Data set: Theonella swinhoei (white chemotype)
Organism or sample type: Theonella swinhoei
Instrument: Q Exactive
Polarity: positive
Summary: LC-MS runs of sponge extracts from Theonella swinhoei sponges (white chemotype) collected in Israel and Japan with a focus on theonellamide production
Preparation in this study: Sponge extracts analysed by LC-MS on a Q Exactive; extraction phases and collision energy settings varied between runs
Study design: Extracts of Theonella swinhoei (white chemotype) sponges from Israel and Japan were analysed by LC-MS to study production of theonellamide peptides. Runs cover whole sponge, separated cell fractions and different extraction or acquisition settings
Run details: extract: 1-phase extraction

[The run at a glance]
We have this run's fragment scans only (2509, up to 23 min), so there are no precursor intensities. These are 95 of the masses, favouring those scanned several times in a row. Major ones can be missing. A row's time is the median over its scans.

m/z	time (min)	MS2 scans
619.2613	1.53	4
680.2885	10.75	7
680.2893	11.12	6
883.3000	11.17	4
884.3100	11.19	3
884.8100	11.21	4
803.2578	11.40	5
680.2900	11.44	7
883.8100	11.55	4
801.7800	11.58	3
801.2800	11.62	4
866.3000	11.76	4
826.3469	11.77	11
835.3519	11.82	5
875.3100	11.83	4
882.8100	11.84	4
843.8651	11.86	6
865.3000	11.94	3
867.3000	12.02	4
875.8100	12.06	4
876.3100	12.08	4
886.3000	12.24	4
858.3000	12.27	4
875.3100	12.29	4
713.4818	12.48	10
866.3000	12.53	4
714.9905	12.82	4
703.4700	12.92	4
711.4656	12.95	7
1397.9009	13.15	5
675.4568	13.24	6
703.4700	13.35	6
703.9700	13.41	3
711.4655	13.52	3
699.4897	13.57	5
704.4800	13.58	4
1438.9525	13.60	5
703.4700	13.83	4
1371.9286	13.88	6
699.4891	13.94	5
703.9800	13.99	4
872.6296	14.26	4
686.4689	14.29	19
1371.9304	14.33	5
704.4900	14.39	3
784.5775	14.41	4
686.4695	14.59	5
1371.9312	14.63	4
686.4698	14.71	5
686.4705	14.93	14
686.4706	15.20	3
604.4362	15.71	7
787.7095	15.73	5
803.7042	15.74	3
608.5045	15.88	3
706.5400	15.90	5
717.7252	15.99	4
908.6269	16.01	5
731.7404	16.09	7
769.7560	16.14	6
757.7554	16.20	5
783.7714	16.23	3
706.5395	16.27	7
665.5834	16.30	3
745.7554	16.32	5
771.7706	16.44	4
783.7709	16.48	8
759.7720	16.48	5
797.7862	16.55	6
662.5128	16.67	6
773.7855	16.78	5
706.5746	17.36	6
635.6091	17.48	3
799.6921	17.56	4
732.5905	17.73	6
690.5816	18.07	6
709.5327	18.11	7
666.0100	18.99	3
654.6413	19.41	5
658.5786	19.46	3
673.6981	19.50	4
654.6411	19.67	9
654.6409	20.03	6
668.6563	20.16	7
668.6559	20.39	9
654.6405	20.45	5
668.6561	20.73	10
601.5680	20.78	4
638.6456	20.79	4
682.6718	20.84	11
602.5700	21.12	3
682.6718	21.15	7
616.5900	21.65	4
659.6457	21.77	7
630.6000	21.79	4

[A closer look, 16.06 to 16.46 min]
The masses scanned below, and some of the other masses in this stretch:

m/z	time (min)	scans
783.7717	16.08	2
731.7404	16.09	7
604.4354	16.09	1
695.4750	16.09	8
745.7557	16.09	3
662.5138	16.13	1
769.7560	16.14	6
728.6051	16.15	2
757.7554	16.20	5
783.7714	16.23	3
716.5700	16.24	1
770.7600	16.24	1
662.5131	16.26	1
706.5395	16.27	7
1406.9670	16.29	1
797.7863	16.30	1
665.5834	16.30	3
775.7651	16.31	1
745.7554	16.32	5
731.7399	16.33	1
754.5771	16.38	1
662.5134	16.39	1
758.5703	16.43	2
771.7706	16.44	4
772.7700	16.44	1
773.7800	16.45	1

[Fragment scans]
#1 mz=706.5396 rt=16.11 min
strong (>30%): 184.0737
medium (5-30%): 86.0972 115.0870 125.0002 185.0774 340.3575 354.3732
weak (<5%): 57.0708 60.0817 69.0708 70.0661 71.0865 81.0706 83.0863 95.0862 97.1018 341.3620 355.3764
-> Fragments are those of a phosphatidylcholine. Mass fits PC 30:0, C38H76NO8P, as [M+H]+.
Assigned peaks:
- 70.0661 C4H8N+
- 86.0972 C5H12N+
- 125.0002 C2H6O4P+
- 184.0737 C5H15NO4P+
- 340.3575 C22H46NO+
- 354.3732 C23H48NO+

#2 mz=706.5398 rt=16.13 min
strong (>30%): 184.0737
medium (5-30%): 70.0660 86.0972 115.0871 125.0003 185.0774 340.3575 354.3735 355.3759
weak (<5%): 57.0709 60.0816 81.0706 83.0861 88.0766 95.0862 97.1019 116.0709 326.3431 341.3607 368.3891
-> Lipid: PC 30:0 (C38H76NO8P, [M+H]+).
Assigned peaks:
- 70.0660 C4H8N+
- 86.0972 C5H12N+
- 116.0709 C5H10NO2+
- 125.0003 C2H6O4P+
- 184.0737 C5H15NO4P+
- 340.3575 C22H46NO+
- 354.3735 C23H48NO+

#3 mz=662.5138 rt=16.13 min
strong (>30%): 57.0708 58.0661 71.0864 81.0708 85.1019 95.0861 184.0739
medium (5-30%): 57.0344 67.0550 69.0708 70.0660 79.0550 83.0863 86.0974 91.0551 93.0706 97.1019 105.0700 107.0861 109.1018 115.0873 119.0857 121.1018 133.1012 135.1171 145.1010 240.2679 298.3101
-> ether phosphatidylcholine; PC O-28:1; C36H72NO7P; [M+H]+.
Assigned peaks:
- 57.0344 C3H5O+
- 57.0708 C4H9+
- 58.0661 C3H8N+
- 67.0550 C5H7+
- 69.0708 C5H9+
- 70.0660 C4H8N+
- 71.0864 C5H11+
- 79.0550 C6H7+
- 81.0708 C6H9+
- 83.0863 C6H11+
- 85.1019 C6H13+
- 86.0974 C5H12N+
- 91.0551 C7H7+
- 93.0706 C7H9+
- 95.0861 C7H11+
- 97.1019 C7H13+
- 105.0700 C8H9+
- 107.0861 C8H11+
- 109.1018 C8H13+
- 119.0857 C9H11+
- 133.1012 C10H13+
- 145.1010 C11H13+
- 184.0739 C5H15NO4P+

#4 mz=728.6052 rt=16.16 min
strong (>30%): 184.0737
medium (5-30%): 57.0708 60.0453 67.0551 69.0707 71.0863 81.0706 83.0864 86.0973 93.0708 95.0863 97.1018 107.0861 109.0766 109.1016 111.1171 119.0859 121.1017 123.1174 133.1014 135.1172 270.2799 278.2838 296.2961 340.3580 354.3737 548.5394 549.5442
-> Small ions: 133.1014 C10H13+, 123.1174 C9H15+, 119.0859 C9H11+, 111.1171 C8H15+, 109.1016 C8H13+, 109.0766 C6H9N2+, 107.0861 C8H11+, 97.1018 C7H13+, 95.0863 C7H11+, 93.0708 C7H9+, 86.0973 C5H12N+, 83.0864 C6H11+, 81.0706 C6H9+, 71.0863 C5H11+, 69.0707 C5H9+, 67.0551 C5H7+, 60.0453 C2H6NO+.

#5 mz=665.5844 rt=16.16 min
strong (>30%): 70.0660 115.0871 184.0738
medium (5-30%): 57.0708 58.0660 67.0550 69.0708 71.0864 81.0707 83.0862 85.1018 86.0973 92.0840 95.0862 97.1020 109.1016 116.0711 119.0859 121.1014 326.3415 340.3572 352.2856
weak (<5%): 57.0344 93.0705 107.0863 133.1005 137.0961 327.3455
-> Small ions: 119.0859 C9H11+, 116.0711 C5H10NO2+, 115.0871 C5H11N2O+, 109.1016 C8H13+, 97.1020 C7H13+, 95.0862 C7H11+, 86.0973 C5H12N+, 85.1018 C6H13+, 83.0862 C6H11+, 81.0707 C6H9+, 71.0864 C5H11+, 70.0660 C4H8N+, 69.0708 C5H9+, 67.0550 C5H7+, 58.0660 C3H8N+, 57.0708 C4H9+. Possible markers: 70.0660 (proline immonium).

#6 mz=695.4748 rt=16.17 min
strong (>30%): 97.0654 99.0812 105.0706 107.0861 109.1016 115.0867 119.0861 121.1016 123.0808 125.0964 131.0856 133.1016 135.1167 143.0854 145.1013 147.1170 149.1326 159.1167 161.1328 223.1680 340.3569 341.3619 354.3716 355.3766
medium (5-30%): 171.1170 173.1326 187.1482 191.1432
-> Small ions: 173.1326 C13H17+, 171.1170 C13H15+, 161.1328 C12H17+, 149.1326 C11H17+, 147.1170 C11H15+, 145.1013 C11H13+, 143.0854 C11H11+, 133.1016 C10H13+, 131.0856 C10H11+, 125.0964 C8H13O+, 123.0808 C8H11O+, 119.0861 C9H11+, 115.0867 C5H11N2O+, 109.1016 C8H13+, 107.0861 C8H11+, 105.0706 C8H9+, 99.0812 C6H11O+, 97.0654 C6H9O+.

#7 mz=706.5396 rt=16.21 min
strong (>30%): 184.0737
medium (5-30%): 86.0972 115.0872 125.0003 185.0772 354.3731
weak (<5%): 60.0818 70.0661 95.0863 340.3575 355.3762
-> [M+H]+ of PC 30:0, C38H76NO8P (rule-based lipid annotation).
Assigned peaks:
- 86.0972 C5H12N+
- 125.0003 C2H6O4P+
- 184.0737 C5H15NO4P+
- 340.3575 C22H46NO+
- 354.3731 C23H48NO+

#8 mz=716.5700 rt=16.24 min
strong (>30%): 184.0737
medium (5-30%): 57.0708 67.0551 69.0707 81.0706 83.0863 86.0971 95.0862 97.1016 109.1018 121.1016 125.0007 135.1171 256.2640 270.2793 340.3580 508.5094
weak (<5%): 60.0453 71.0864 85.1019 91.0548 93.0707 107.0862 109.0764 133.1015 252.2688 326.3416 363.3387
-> Ion formula probably C39H79N3O6P+. (p = 0.56).
Assigned peaks:
- 57.0708 C4H9+
- 60.0453 C2H6NO+
- 67.0551 C5H7+
- 69.0707 C5H9+
- 71.0864 C5H11+
- 81.0706 C6H9+
- 83.0863 C6H11+
- 86.0971 C5H12N+
- 93.0707 C7H9+
- 95.0862 C7H11+
- 97.1016 C7H13+
- 107.0862 C8H11+
- 109.1018 C8H13+
- 125.0007 C2H6O4P+
- 184.0737 C5H15NO4P+
- 252.2688 C17H34N+
- 256.2640 C16H34NO+
- 270.2793 C17H36NO+
- 340.3580 C22H46NO+
- 508.5094 C33H66NO2+

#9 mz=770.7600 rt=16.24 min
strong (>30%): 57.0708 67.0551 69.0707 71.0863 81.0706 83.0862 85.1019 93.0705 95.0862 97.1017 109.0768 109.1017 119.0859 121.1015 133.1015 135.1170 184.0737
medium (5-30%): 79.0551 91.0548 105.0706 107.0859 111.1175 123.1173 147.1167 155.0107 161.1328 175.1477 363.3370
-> Small ions: 161.1328 C12H17+, 133.1015 C10H13+, 123.1173 C9H15+, 119.0859 C9H11+, 111.1175 C8H15+, 109.1017 C8H13+, 109.0768 C6H9N2+, 107.0859 C8H11+, 105.0706 C8H9+, 97.1017 C7H13+, 95.0862 C7H11+, 93.0705 C7H9+, 91.0548 C7H7+, 85.1019 C6H13+, 83.0862 C6H11+, 81.0706 C6H9+, 79.0551 C6H7+, 71.0863 C5H11+, 69.0707 C5H9+, 67.0551 C5H7+, 57.0708 C4H9+. Possible markers: 91.0548 (benzyl or tropylium).

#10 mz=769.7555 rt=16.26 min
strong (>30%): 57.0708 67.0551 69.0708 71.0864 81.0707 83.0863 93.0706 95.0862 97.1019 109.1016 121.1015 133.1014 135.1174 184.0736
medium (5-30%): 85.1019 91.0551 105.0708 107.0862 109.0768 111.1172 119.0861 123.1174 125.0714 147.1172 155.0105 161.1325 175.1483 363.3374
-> Small ions: 161.1325 C12H17+, 147.1172 C11H15+, 133.1014 C10H13+, 125.0714 C6H9N2O+, 123.1174 C9H15+, 119.0861 C9H11+, 111.1172 C8H15+, 109.1016 C8H13+, 109.0768 C6H9N2+, 107.0862 C8H11+, 105.0708 C8H9+, 97.1019 C7H13+, 95.0862 C7H11+, 93.0706 C7H9+, 91.0551 C7H7+, 85.1019 C6H13+, 83.0863 C6H11+, 81.0707 C6H9+, 71.0864 C5H11+, 69.0708 C5H9+, 67.0551 C5H7+, 57.0708 C4H9+. Possible markers: 91.0551 (benzyl or tropylium).

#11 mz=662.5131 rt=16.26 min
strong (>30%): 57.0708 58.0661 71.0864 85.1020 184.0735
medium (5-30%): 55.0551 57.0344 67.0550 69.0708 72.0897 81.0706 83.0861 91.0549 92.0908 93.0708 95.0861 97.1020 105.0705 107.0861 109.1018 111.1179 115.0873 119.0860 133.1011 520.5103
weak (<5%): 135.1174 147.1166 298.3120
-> [M+H]+ of PC O-28:1, C36H72NO7P (rule-based lipid annotation).
Assigned peaks:
- 55.0551 C4H7+
- 57.0344 C3H5O+
- 57.0708 C4H9+
- 58.0661 C3H8N+
- 67.0550 C5H7+
- 69.0708 C5H9+
- 71.0864 C5H11+
- 81.0706 C6H9+
- 83.0861 C6H11+
- 85.1020 C6H13+
- 91.0549 C7H7+
- 93.0708 C7H9+
- 95.0861 C7H11+
- 97.1020 C7H13+
- 105.0705 C8H9+
- 107.0861 C8H11+
- 109.1018 C8H13+
- 111.1179 C8H15+
- 119.0860 C9H11+
- 133.1011 C10H13+
- 147.1166 C11H15+
- 184.0735 C5H15NO4P+
- 298.3120 C19H40NO+
- 520.5103 C34H66NO2+ loss of C2H7O5P

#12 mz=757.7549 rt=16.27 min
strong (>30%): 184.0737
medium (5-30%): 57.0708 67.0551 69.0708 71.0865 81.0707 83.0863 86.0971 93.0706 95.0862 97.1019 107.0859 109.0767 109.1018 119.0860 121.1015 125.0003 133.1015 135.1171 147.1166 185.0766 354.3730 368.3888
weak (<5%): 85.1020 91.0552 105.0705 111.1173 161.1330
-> Small ions: 133.1015 C10H13+, 119.0860 C9H11+, 109.1018 C8H13+, 109.0767 C6H9N2+, 107.0859 C8H11+, 97.1019 C7H13+, 95.0862 C7H11+, 93.0706 C7H9+, 86.0971 C5H12N+, 83.0863 C6H11+, 81.0707 C6H9+, 71.0865 C5H11+, 69.0708 C5H9+, 67.0551 C5H7+, 57.0708 C4H9+.

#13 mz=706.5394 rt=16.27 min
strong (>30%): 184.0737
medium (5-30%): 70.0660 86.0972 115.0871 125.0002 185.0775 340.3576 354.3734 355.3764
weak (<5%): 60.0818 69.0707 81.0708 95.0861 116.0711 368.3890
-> Level 3: PC 30:0 | C38H76NO8P | [M+H]+.
Assigned peaks:
- 70.0660 C4H8N+
- 86.0972 C5H12N+
- 116.0711 C5H10NO2+
- 125.0002 C2H6O4P+
- 184.0737 C5H15NO4P+
- 340.3576 C22H46NO+
- 354.3734 C23H48NO+

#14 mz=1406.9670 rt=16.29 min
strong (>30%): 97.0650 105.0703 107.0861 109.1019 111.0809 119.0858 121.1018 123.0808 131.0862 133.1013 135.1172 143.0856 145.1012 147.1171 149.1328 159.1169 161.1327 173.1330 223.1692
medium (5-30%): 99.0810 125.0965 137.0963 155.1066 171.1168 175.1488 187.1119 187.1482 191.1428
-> Tentatively COC1CC(C)OC(CCC(C)C(O)C(C)C(O)C(C)C2CC(O)C(C)C(OC)CC3CC=CC(CC(O)CC=C(C)C=CC(=O)OC(C(C)C(O)C(C)C(O)C(C)CCC4CC(OC)CC(C)O4)CC(O)C(C)C(OC)CC4CC=CC(CC(O)CC=C(C)C=CC(=O)O2)O4)O3)C1 or a related isomer (C78H132O20, [M+NH4]+). A better scan would help confirm this. (p = 0.50).
Assigned peaks:
- 97.0650 C6H9O+
- 99.0810 C6H11O+
- 105.0703 C8H9+
- 107.0861 C8H11+
- 109.1019 C8H13+
- 111.0809 C7H11O+
- 119.0858 C9H11+
- 123.0808 C8H11O+
- 125.0965 C8H13O+
- 131.0862 C10H11+
- 133.1013 C10H13+
- 137.0963 C9H13O+
- 143.0856 C11H11+
- 145.1012 C11H13+
- 147.1171 C11H15+
- 149.1328 C11H17+
- 155.1066 C9H15O2+
- 159.1169 C12H15+
- 161.1327 C12H17+
- 171.1168 C13H15+
- 173.1330 C13H17+
- 175.1488 C13H19+
- 187.1119 C13H15O+
- 187.1482 C14H19+
- 223.1692 C14H23O2+

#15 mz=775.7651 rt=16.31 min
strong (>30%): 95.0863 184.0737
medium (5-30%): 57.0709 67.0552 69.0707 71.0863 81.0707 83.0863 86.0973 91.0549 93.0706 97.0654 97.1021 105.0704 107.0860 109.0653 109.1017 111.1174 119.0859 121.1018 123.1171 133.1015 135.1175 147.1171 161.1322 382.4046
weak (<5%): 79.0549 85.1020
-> Small ions: 147.1171 C11H15+, 133.1015 C10H13+, 123.1171 C9H15+, 119.0859 C9H11+, 111.1174 C8H15+, 109.1017 C8H13+, 109.0653 C7H9O+, 107.0860 C8H11+, 105.0704 C8H9+, 97.1021 C7H13+, 97.0654 C6H9O+, 95.0863 C7H11+, 93.0706 C7H9+, 91.0549 C7H7+, 86.0973 C5H12N+, 83.0863 C6H11+, 81.0707 C6H9+, 71.0863 C5H11+, 69.0707 C5H9+, 67.0552 C5H7+.

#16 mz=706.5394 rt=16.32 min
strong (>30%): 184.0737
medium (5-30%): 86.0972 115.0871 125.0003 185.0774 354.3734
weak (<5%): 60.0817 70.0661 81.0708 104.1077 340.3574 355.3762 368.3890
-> Lipid: PC 30:0 (C38H76NO8P, [M+H]+).
Assigned peaks:
- 86.0972 C5H12N+
- 125.0003 C2H6O4P+
- 184.0737 C5H15NO4P+
- 354.3734 C23H48NO+

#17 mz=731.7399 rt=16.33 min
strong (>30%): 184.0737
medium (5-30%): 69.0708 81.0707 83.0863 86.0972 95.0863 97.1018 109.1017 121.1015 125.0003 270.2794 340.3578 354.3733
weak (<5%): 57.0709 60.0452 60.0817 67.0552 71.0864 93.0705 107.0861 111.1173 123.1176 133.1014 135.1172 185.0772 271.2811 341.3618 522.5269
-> Small ions: 109.1017 C8H13+, 97.1018 C7H13+, 95.0863 C7H11+, 86.0972 C5H12N+, 83.0863 C6H11+, 81.0707 C6H9+, 69.0708 C5H9+.

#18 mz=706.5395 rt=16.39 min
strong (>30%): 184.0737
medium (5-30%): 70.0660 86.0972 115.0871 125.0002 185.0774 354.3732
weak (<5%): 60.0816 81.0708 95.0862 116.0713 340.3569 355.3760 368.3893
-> Fragments are those of a phosphatidylcholine. Mass fits PC 30:0, C38H76NO8P, as [M+H]+.
Assigned peaks:
- 70.0660 C4H8N+
- 86.0972 C5H12N+
- 116.0713 C5H10NO2+
- 125.0002 C2H6O4P+
- 184.0737 C5H15NO4P+
- 354.3732 C23H48NO+

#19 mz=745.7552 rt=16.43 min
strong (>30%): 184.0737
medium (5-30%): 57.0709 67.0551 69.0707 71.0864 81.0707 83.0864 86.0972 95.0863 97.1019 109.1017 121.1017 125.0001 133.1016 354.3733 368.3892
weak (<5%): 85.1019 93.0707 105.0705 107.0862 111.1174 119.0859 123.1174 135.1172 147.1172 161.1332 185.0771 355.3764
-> Small ions: 133.1016 C10H13+, 109.1017 C8H13+, 97.1019 C7H13+, 95.0863 C7H11+, 86.0972 C5H12N+, 83.0864 C6H11+, 81.0707 C6H9+, 71.0864 C5H11+, 69.0707 C5H9+, 67.0551 C5H7+.

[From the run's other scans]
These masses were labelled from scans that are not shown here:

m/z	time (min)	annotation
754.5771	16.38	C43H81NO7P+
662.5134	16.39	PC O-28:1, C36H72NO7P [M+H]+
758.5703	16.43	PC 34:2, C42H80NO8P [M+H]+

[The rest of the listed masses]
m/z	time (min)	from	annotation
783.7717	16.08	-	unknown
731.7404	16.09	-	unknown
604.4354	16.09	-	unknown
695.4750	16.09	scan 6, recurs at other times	unknown (perhaps background, or a peak's tail)
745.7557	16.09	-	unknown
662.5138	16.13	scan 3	PC O-28:1, C36H72NO7P [M+H]+
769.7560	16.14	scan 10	unknown
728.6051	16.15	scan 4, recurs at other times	unknown (perhaps background, or a peak's tail)
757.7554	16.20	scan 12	unknown
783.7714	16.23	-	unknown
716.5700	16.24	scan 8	tentatively C39H79N3O6P+
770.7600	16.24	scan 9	unknown
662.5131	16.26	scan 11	PC O-28:1, C36H72NO7P [M+H]+
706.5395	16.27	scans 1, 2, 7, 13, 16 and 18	PC 30:0, C38H76NO8P [M+H]+
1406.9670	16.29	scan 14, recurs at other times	tentatively COC1CC(C)OC(CCC(C)C(O)C(C)C(O)C(C)C2CC(O)C(C)C(OC)CC3CC=CC(CC(O)CC=C(C)C=CC(=O)OC(C(C)C(O)C(C)C(O)C(C)CCC4CC(OC)CC(C)O4)CC(O)C(C)C(OC)CC4CC=CC(CC(O)CC=C(C)C=CC(=O)O2)O4)O3)C1 or an isomer, C78H132O20 [M+NH4]+ (perhaps background, or a peak's tail)
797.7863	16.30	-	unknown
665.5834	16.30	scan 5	unknown
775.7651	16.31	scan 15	unknown
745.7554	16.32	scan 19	unknown
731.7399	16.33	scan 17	unknown
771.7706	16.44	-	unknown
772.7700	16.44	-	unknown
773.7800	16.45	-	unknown